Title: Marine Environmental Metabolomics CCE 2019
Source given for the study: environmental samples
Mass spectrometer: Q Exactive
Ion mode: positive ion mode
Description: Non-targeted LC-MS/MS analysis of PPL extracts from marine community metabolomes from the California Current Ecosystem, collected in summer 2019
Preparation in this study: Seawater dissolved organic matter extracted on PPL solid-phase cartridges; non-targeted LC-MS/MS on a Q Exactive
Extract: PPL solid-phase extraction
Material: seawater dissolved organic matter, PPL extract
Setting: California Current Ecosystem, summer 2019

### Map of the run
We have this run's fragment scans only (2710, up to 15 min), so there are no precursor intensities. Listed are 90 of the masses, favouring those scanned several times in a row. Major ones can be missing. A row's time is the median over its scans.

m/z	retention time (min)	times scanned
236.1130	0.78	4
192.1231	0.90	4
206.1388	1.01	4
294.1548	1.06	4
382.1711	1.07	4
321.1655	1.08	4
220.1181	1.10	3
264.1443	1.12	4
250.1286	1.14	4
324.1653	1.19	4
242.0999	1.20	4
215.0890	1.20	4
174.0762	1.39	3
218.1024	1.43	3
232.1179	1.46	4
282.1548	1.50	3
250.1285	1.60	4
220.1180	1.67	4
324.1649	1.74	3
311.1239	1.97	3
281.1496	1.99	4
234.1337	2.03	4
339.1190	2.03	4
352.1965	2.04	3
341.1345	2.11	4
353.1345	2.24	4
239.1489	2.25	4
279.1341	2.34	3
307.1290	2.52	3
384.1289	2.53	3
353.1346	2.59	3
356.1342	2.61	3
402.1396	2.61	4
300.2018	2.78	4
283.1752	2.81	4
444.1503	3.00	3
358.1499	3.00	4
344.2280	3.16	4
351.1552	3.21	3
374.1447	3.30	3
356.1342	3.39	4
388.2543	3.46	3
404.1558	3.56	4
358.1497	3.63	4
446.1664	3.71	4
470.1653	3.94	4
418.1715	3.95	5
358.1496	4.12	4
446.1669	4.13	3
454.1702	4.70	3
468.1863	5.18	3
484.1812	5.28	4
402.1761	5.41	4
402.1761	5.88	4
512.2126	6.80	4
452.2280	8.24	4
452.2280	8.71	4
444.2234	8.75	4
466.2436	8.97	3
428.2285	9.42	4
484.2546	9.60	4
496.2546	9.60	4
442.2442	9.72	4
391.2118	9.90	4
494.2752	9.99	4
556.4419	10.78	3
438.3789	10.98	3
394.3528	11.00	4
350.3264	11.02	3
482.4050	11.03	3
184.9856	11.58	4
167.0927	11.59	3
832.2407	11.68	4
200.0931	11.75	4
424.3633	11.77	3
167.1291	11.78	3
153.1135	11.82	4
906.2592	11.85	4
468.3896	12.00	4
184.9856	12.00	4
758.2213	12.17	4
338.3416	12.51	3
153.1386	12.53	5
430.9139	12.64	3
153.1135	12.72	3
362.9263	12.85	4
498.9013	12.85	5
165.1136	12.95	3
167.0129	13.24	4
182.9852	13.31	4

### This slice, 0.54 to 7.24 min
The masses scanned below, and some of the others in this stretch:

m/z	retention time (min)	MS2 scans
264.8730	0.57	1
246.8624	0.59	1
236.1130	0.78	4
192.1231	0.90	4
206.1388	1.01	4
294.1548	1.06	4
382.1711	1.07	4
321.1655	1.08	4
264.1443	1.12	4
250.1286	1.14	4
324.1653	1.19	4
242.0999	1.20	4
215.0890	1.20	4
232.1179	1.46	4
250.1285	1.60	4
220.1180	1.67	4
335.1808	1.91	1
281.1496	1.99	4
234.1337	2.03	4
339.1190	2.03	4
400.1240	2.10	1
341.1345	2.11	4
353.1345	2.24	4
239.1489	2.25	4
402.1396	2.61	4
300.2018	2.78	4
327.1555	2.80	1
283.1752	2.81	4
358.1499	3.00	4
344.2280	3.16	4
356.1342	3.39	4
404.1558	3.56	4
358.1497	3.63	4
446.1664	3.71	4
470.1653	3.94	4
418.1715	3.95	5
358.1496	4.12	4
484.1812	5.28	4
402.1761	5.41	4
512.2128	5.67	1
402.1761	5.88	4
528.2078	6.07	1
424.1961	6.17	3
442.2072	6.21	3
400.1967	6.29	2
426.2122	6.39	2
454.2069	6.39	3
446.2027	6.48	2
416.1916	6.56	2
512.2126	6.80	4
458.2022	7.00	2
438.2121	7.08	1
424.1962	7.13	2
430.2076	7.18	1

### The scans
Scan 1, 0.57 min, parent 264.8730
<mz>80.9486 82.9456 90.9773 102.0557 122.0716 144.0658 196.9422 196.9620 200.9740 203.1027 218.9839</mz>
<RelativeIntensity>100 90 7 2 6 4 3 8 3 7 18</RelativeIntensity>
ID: Likely inorganic or metal-containing ion. (p = 0.65)

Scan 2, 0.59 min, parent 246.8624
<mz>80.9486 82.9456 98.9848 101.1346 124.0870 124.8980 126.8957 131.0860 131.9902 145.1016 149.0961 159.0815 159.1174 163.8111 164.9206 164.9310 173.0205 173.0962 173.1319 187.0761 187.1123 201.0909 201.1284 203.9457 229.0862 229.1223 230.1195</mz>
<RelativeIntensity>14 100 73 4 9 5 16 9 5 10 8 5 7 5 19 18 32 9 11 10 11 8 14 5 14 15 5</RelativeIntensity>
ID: Unknown.

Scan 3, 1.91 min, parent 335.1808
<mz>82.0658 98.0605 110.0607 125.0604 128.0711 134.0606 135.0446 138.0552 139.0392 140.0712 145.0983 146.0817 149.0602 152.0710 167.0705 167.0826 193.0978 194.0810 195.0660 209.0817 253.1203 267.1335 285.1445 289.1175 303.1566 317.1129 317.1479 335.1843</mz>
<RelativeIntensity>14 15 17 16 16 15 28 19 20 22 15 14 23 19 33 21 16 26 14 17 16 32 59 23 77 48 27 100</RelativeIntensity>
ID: Mass differences fit CH4O to 303.1566. Small ions: 167.0826 C8H11N2O2+, 152.0710 C8H10NO2+, 146.0817 C6H12NO3+, 145.0983 C6H13N2O2+, 140.0712 C7H10NO2+, 138.0552 C7H8NO2+, 128.0711 C6H10NO2+, 125.0604 C7H9O2+, 110.0607 C6H8NO+, 98.0605 C5H8NO+, 82.0658 C5H8N+.

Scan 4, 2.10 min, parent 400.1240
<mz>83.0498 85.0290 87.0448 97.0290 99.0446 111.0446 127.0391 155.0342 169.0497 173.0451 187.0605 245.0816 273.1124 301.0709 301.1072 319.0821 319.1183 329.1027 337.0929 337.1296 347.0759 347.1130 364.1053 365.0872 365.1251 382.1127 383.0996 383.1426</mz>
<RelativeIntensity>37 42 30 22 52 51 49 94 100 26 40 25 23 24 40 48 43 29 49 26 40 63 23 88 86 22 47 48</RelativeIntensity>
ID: Tentative composition C17H22NO10+. (p = 0.76).
Peak assignments: 383.0996 C17H19O10+ (loss of NH3); 365.0872 C17H17O9+ (loss of H2O + NH3); 364.1053 C17H18NO8+ (loss of 2 H2O); 337.0929 C16H17O8+ (loss of CH5NO2); 319.0821 C16H15O7+; 301.0709 C16H13O6+; 273.1124 C16H17O4+; 245.0816 C14H13O4+; 187.0605 C8H11O5+; 173.0451 C7H9O5+; 169.0497 C8H9O4+; 155.0342 C7H7O4+; 127.0391 C6H7O3+; 111.0446 C6H7O2+; 99.0446 C5H7O2+; 97.0290 C5H5O2+; 87.0448 C4H7O2+; 85.0290 C4H5O2+; 83.0498 C5H7O+

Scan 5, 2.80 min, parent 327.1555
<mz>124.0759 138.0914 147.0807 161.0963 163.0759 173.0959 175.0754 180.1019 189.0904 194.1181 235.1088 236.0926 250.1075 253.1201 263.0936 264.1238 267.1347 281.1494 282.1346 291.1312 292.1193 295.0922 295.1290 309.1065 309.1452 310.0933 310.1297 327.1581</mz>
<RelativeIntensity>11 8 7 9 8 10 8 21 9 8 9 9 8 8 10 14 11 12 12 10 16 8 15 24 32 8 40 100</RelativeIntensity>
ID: Composition C15H23N2O6+; not identified further. (p = 1.00).
Peak assignments: 327.1581 C15H23N2O6+ (precursor); 310.1297 C15H20NO6+ (loss of NH3); 309.1452 C15H21N2O5+ (loss of H2O); 295.1290 C14H19N2O5+ (loss of CH4O); 292.1193 C15H18NO5+ (loss of H2O + NH3); 282.1346 C14H20NO5+ (loss of CH3NO); 267.1347 C13H19N2O4+ (loss of C2H4O2); 264.1238 C14H18NO4+ (loss of CH5NO2); 253.1201 C12H17N2O4+ (loss of C3H6O2); 250.1075 C13H16NO4+ (loss of C2H7NO2); 236.0926 C12H14NO4+ (loss of C3H9NO2); 235.1088 C12H15N2O3+ (loss of C3H8O3); 194.1181 C11H16NO2+; 180.1019 C10H14NO2+; 175.0754 C11H11O2+; 173.0959 C12H13O+; 163.0759 C10H11O2+; 161.0963 C11H13O+; 147.0807 C10H11O+; 138.0914 C8H12NO+; 124.0759 C7H10NO+

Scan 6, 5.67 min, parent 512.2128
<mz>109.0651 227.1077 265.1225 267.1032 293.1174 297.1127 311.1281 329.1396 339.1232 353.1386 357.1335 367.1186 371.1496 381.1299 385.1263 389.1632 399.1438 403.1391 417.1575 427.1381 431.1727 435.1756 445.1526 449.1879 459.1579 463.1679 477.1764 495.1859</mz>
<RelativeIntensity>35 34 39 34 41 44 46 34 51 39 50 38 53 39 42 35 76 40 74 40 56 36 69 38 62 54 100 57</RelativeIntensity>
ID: Composition C24H34NO11+; not identified further. (p = 1.00).
Peak assignments: 477.1764 C24H29O10+ (loss of H2O + NH3); 445.1526 C23H25O9+; 435.1756 C18H29NO11+•; 431.1727 C23H27O8+; 417.1575 C22H25O8+; 403.1391 C21H23O8+; 371.1496 C21H23O6+; 367.1186 C21H19O6+; 353.1386 C21H21O5+; 329.1396 C19H21O5+; 267.1032 C17H15O3+; 265.1225 C18H17O2+; 227.1077 C15H15O2+; 109.0651 C7H9O+

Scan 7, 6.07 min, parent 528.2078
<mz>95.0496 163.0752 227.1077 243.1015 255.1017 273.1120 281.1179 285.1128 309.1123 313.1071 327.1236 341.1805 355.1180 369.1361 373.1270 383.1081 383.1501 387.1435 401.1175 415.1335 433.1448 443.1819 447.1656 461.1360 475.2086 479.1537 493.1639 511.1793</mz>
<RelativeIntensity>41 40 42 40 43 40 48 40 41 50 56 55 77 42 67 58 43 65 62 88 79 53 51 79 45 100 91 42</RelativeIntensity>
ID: Composition C24H34NO12+; not identified further.

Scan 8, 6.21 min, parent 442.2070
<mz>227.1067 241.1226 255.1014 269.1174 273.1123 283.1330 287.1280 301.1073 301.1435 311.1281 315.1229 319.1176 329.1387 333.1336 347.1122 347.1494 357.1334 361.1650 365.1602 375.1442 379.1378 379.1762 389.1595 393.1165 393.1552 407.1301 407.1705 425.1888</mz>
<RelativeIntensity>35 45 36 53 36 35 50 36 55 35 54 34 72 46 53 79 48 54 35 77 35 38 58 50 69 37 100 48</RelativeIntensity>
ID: C21H32NO9+; most likely C21H28O9 as [M+NH4]+. No structure assigned. (p = 0.99).
Peak assignments: 407.1705 C21H27O8+ (loss of H2O + NH3); 393.1552 C20H25O8+; 379.1762 C20H27O7+ (loss of CH5NO2); 375.1442 C20H23O7+; 365.1602 C19H25O7+ (loss of C2H7NO2); 361.1650 C20H25O6+; 357.1334 C20H21O6+; 347.1494 C19H23O6+; 333.1336 C18H21O6+; 329.1387 C19H21O5+; 315.1229 C18H19O5+; 311.1281 C19H19O4+; 283.1330 C18H19O3+; 241.1226 C16H17O2+; 227.1067 C15H15O2+

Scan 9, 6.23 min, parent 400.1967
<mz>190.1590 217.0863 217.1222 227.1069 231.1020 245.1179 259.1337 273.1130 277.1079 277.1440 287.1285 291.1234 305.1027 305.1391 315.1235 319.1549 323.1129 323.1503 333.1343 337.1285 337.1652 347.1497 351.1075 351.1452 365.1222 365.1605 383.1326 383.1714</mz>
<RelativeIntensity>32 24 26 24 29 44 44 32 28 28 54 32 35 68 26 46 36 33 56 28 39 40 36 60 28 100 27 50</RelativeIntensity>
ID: Composition C19H30NO8+; not identified further. (p = 1.00).
Peak assignments: 383.1714 C19H27O8+ (loss of NH3); 365.1605 C19H25O7+ (loss of H2O + NH3); 351.1452 C18H23O7+; 347.1497 C19H23O6+ (loss of 2 H2O + NH3); 337.1652 C18H25O6+ (loss of CH5NO2); 337.1285 C17H21O7+; 333.1343 C18H21O6+; 323.1503 C17H23O6+ (loss of C2H7NO2); 323.1129 C16H19O7+; 319.1549 C18H23O5+; 315.1235 C18H19O5+; 305.1391 C17H21O5+; 305.1027 C16H17O6+; 291.1234 C16H19O5+; 287.1285 C17H19O4+; 277.1440 C16H21O4+; 273.1130 C16H17O4+; 259.1337 C16H19O3+; 217.0863 C13H13O3+; 190.1590 C13H20N+

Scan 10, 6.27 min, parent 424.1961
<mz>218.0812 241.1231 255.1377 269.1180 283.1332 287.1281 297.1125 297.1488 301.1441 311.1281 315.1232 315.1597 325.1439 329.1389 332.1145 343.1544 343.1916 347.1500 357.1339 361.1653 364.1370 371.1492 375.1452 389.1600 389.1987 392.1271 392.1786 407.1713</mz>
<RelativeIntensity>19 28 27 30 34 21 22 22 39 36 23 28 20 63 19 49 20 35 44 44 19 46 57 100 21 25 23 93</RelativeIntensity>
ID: C21H30NO8+; most likely C21H26O8 as [M+NH4]+. No structure assigned. (p = 0.94).
Peak assignments: 407.1713 C21H27O8+ (loss of NH3); 389.1600 C21H25O7+ (loss of H2O + NH3); 375.1452 C20H23O7+; 371.1492 C21H23O6+ (loss of 2 H2O + NH3); 361.1653 C20H25O6+ (loss of CH5NO2); 357.1339 C20H21O6+; 347.1500 C19H23O6+ (loss of C2H7NO2); 343.1544 C20H23O5+; 329.1389 C19H21O5+; 325.1439 C20H21O4+; 315.1597 C19H23O4+; 315.1232 C18H19O5+; 311.1281 C19H19O4+; 301.1441 C18H21O4+; 297.1488 C19H21O3+; 297.1125 C18H17O4+; 287.1281 C17H19O4+; 283.1332 C18H19O3+; 241.1231 C16H17O2+; 218.0812 C12H12NO3+

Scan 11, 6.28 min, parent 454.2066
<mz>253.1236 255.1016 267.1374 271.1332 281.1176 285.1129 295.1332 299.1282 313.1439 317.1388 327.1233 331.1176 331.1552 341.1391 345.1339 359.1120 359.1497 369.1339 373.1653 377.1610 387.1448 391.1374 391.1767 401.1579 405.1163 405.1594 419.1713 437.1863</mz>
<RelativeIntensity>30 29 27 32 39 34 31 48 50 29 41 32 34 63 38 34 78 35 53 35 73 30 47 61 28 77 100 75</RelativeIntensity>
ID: C22H32NO9+; most likely C22H28O9 as [M+NH4]+. No structure assigned. (p = 0.99).
Peak assignments: 419.1713 C22H27O8+ (loss of H2O + NH3); 391.1767 C21H27O7+ (loss of CH5NO2); 387.1448 C21H23O7+; 377.1610 C20H25O7+ (loss of C2H7NO2); 373.1653 C21H25O6+; 369.1339 C21H21O6+; 359.1497 C20H23O6+; 345.1339 C19H21O6+; 341.1391 C20H21O5+; 331.1552 C19H23O5+; 327.1233 C19H19O5+; 317.1388 C18H21O5+; 313.1439 C19H21O4+; 295.1332 C19H19O3+; 271.1332 C17H19O3+

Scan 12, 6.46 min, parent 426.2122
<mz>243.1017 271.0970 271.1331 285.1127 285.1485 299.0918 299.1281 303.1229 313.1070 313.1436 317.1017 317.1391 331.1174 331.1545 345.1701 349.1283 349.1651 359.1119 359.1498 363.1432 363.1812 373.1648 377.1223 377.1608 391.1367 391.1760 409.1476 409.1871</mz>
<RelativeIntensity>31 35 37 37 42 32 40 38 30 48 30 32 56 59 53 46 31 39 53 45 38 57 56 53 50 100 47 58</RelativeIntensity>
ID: C21H32NO8+; most likely C21H28O8 as [M+NH4]+. No structure assigned. (p = 0.96).
Peak assignments: 409.1871 C21H29O8+ (loss of NH3); 391.1760 C21H27O7+ (loss of H2O + NH3); 377.1608 C20H25O7+; 373.1648 C21H25O6+ (loss of 2 H2O + NH3); 363.1812 C20H27O6+ (loss of CH5NO2); 359.1498 C20H23O6+; 349.1651 C19H25O6+ (loss of C2H7NO2); 349.1283 C18H21O7+; 345.1701 C20H25O5+; 331.1545 C19H23O5+; 317.1391 C18H21O5+; 313.1436 C19H21O4+; 299.1281 C18H19O4+

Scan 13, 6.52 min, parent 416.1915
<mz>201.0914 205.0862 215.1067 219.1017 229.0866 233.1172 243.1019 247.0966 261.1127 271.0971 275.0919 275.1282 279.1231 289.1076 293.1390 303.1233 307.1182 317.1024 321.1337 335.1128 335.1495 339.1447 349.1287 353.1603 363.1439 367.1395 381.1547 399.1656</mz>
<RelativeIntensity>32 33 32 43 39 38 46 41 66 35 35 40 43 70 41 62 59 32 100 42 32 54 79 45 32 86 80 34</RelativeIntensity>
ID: C19H30NO9+; most likely C19H26O9 as [M+NH4]+. No structure assigned. (p = 0.97).
Peak assignments: 399.1656 C19H27O9+ (loss of NH3); 381.1547 C19H25O8+ (loss of H2O + NH3); 367.1395 C18H23O8+; 353.1603 C18H25O7+ (loss of CH5NO2); 349.1287 C18H21O7+; 339.1447 C17H23O7+ (loss of C2H7NO2); 335.1495 C18H23O6+; 335.1128 C17H19O7+; 321.1337 C17H21O6+; 317.1024 C17H17O6+; 307.1182 C16H19O6+; 303.1233 C17H19O5+; 293.1390 C16H21O5+; 289.1076 C16H17O5+; 279.1231 C15H19O5+; 275.1282 C16H19O4+; 271.0971 C16H15O4+; 233.1172 C14H17O3+; 219.1017 C13H15O3+; 215.1067 C14H15O2+; 205.0862 C12H13O3+; 201.0914 C13H13O2+

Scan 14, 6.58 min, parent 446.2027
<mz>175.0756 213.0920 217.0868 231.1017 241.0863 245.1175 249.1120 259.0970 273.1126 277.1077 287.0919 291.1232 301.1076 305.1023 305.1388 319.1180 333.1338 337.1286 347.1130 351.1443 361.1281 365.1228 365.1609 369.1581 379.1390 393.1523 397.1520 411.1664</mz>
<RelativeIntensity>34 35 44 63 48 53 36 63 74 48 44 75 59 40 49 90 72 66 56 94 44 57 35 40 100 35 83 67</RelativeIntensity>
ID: C20H32NO10+; most likely C20H28O10 as [M+NH4]+. No structure assigned. (p = 0.99).
Peak assignments: 411.1664 C20H27O9+ (loss of H2O + NH3); 397.1520 C19H25O9+; 379.1390 C19H23O8+; 365.1609 C19H25O7+; 351.1443 C18H23O7+; 347.1130 C18H19O7+; 337.1286 C17H21O7+; 333.1338 C18H21O6+; 319.1180 C17H19O6+; 305.1388 C17H21O5+; 301.1076 C17H17O5+; 245.1175 C15H17O3+; 241.0863 C15H13O3+; 231.1017 C14H15O3+; 217.0868 C13H13O3+; 213.0920 C14H13O2+; 175.0756 C11H11O2+

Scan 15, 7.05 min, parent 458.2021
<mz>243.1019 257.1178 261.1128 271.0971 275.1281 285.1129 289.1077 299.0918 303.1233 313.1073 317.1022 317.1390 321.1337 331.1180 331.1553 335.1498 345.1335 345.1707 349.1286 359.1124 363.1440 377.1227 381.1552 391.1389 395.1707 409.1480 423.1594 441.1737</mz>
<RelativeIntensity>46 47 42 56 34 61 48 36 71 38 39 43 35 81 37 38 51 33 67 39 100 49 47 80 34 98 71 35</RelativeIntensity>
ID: C21H32NO10+; most likely C21H28O10 as [M+NH4]+. No structure assigned. (p = 0.97).
Peak assignments: 395.1707 C20H27O8+ (loss of CH5NO2); 391.1389 C20H23O8+; 381.1552 C19H25O8+ (loss of C2H7NO2); 363.1440 C19H23O7+; 349.1286 C18H21O7+; 345.1707 C20H25O5+; 345.1335 C19H21O6+; 335.1498 C18H23O6+; 331.1553 C19H23O5+; 331.1180 C18H19O6+; 321.1337 C17H21O6+; 317.1390 C18H21O5+; 313.1073 C18H17O5+; 275.1281 C16H19O4+; 261.1128 C15H17O4+; 243.1019 C15H15O3+

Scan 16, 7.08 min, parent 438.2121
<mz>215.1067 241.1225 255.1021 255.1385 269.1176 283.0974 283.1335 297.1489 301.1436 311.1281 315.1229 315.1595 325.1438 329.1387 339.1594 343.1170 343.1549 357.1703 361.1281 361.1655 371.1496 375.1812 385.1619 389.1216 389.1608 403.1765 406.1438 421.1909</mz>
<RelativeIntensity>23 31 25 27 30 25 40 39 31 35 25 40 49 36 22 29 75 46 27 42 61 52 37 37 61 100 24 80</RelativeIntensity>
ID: C22H32NO8+; most likely C22H28O8 as [M+NH4]+. No structure assigned. (p = 0.97). Class: Prenol lipids.
Peak assignments: 403.1765 C22H27O7+ (loss of H2O + NH3); 389.1608 C21H25O7+; 375.1812 C21H27O6+ (loss of CH5NO2); 371.1496 C21H23O6+; 361.1655 C20H25O6+ (loss of C2H7NO2); 357.1703 C21H25O5+; 343.1549 C20H23O5+; 339.1594 C21H23O4+; 329.1387 C19H21O5+; 325.1438 C20H21O4+; 315.1595 C19H23O4+; 311.1281 C19H19O4+; 301.1436 C18H21O4+; 297.1489 C19H21O3+; 255.1385 C17H19O2+; 241.1225 C16H17O2+; 215.1067 C14H15O2+

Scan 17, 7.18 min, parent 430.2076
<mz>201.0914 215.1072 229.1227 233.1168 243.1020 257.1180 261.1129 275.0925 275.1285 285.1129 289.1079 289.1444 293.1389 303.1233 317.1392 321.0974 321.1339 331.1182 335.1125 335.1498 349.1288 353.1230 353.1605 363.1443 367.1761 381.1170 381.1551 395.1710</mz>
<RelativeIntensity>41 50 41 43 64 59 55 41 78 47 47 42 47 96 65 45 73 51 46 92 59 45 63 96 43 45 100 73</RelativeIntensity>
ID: C20H32NO9+; most likely C20H28O9 as [M+NH4]+. No structure assigned. (p = 0.98).
Peak assignments: 395.1710 C20H27O8+ (loss of H2O + NH3); 381.1551 C19H25O8+; 367.1761 C19H27O7+ (loss of CH5NO2); 363.1443 C19H23O7+; 353.1605 C18H25O7+ (loss of C2H7NO2); 349.1288 C18H21O7+; 335.1498 C18H23O6+; 331.1182 C18H19O6+; 321.1339 C17H21O6+; 317.1392 C18H21O5+; 303.1233 C17H19O5+; 293.1389 C16H21O5+; 289.1444 C17H21O4+; 285.1129 C17H17O4+; 229.1227 C15H17O2+; 215.1072 C14H15O2+; 201.0914 C13H13O2+

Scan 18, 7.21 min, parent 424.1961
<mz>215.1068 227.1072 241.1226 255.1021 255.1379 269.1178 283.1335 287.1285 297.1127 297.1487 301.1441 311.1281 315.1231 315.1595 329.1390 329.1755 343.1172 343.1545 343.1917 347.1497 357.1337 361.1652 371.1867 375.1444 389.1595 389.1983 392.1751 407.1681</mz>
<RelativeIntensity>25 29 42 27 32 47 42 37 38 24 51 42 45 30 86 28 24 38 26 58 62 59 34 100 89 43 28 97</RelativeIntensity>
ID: C21H30NO8+; most likely C21H26O8 as [M+NH4]+. No structure assigned. (p = 0.97).
Peak assignments: 375.1444 C20H23O7+; 361.1652 C20H25O6+ (loss of CH5NO2); 357.1337 C20H21O6+; 347.1497 C19H23O6+ (loss of C2H7NO2); 343.1545 C20H23O5+; 329.1755 C20H25O4+ (loss of CH5NO4); 329.1390 C19H21O5+; 315.1595 C19H23O4+; 315.1231 C18H19O5+; 311.1281 C19H19O4+; 301.1441 C18H21O4+; 297.1487 C19H21O3+; 297.1127 C18H17O4+; 287.1285 C17H19O4+; 283.1335 C18H19O3+; 241.1226 C16H17O2+; 227.1072 C15H15O2+; 215.1068 C14H15O2+

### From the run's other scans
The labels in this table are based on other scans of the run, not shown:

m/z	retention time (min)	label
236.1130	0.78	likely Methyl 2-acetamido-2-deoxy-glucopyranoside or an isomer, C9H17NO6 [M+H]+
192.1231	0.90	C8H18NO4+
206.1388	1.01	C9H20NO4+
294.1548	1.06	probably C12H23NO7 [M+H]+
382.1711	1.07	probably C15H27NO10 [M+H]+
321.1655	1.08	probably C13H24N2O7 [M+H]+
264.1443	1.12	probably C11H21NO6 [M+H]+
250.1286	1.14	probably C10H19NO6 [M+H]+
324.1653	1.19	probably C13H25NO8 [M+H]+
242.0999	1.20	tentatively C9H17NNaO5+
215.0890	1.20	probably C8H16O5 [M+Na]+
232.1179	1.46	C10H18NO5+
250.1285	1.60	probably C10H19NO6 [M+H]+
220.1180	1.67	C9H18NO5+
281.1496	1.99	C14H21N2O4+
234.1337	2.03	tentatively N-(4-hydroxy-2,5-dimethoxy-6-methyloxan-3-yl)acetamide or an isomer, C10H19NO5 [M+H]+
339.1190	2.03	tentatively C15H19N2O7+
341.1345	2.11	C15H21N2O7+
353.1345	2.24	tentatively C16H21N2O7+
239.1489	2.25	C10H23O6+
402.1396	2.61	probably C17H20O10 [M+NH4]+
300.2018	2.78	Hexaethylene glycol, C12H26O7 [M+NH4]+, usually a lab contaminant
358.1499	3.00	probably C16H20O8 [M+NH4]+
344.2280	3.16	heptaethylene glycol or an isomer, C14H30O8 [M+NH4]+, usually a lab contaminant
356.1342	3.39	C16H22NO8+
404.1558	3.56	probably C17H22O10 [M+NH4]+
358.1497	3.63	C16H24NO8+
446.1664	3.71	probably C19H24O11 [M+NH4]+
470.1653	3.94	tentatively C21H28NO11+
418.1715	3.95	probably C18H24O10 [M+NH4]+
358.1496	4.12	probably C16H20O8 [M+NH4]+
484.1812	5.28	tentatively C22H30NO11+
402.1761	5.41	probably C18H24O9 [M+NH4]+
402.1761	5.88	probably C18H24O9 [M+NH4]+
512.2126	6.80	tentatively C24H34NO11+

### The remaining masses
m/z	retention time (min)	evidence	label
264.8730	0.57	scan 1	probably an inorganic or metal-containing ion
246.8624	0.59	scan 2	not assigned
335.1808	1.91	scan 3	not assigned
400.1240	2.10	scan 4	tentatively C17H22NO10+
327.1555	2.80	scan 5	C15H23N2O6+
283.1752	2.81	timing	probably [M+H]+ of the molecule that gives 300.2018 (Hexaethylene glycol), usually a lab contaminant
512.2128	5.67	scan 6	C24H34NO11+
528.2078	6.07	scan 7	probably C24H34NO12+
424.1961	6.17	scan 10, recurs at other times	probably C21H26O8 [M+NH4]+ (perhaps background, or a peak's tail)
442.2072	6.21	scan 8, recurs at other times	probably C21H28O9 [M+NH4]+ (perhaps background, or a peak's tail)
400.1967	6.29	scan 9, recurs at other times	C19H30NO8+ (perhaps background, or a peak's tail)
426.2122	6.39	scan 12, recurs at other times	probably C21H28O8 [M+NH4]+ (perhaps background, or a peak's tail)
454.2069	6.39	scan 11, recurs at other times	probably C22H28O9 [M+NH4]+ (perhaps background, or a peak's tail)
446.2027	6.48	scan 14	probably C20H28O10 [M+NH4]+
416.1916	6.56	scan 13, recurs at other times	probably C19H26O9 [M+NH4]+ (perhaps background, or a peak's tail)
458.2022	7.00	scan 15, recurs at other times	probably C21H28O10 [M+NH4]+ (perhaps background, or a peak's tail)
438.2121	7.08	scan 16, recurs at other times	probably C22H28O8 [M+NH4]+ (perhaps background, or a peak's tail)
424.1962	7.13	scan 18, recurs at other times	probably C21H26O8 [M+NH4]+ (perhaps background, or a peak's tail)
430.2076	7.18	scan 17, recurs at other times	probably C20H28O9 [M+NH4]+ (perhaps background, or a peak's tail)

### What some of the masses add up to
- At 2.78 min, 2 masses probably come from one molecule, Hexaethylene glycol (C12H26O7), usually a lab contaminant: 300.2018 [M+NH4]+ and 283.1752 [M+H]+.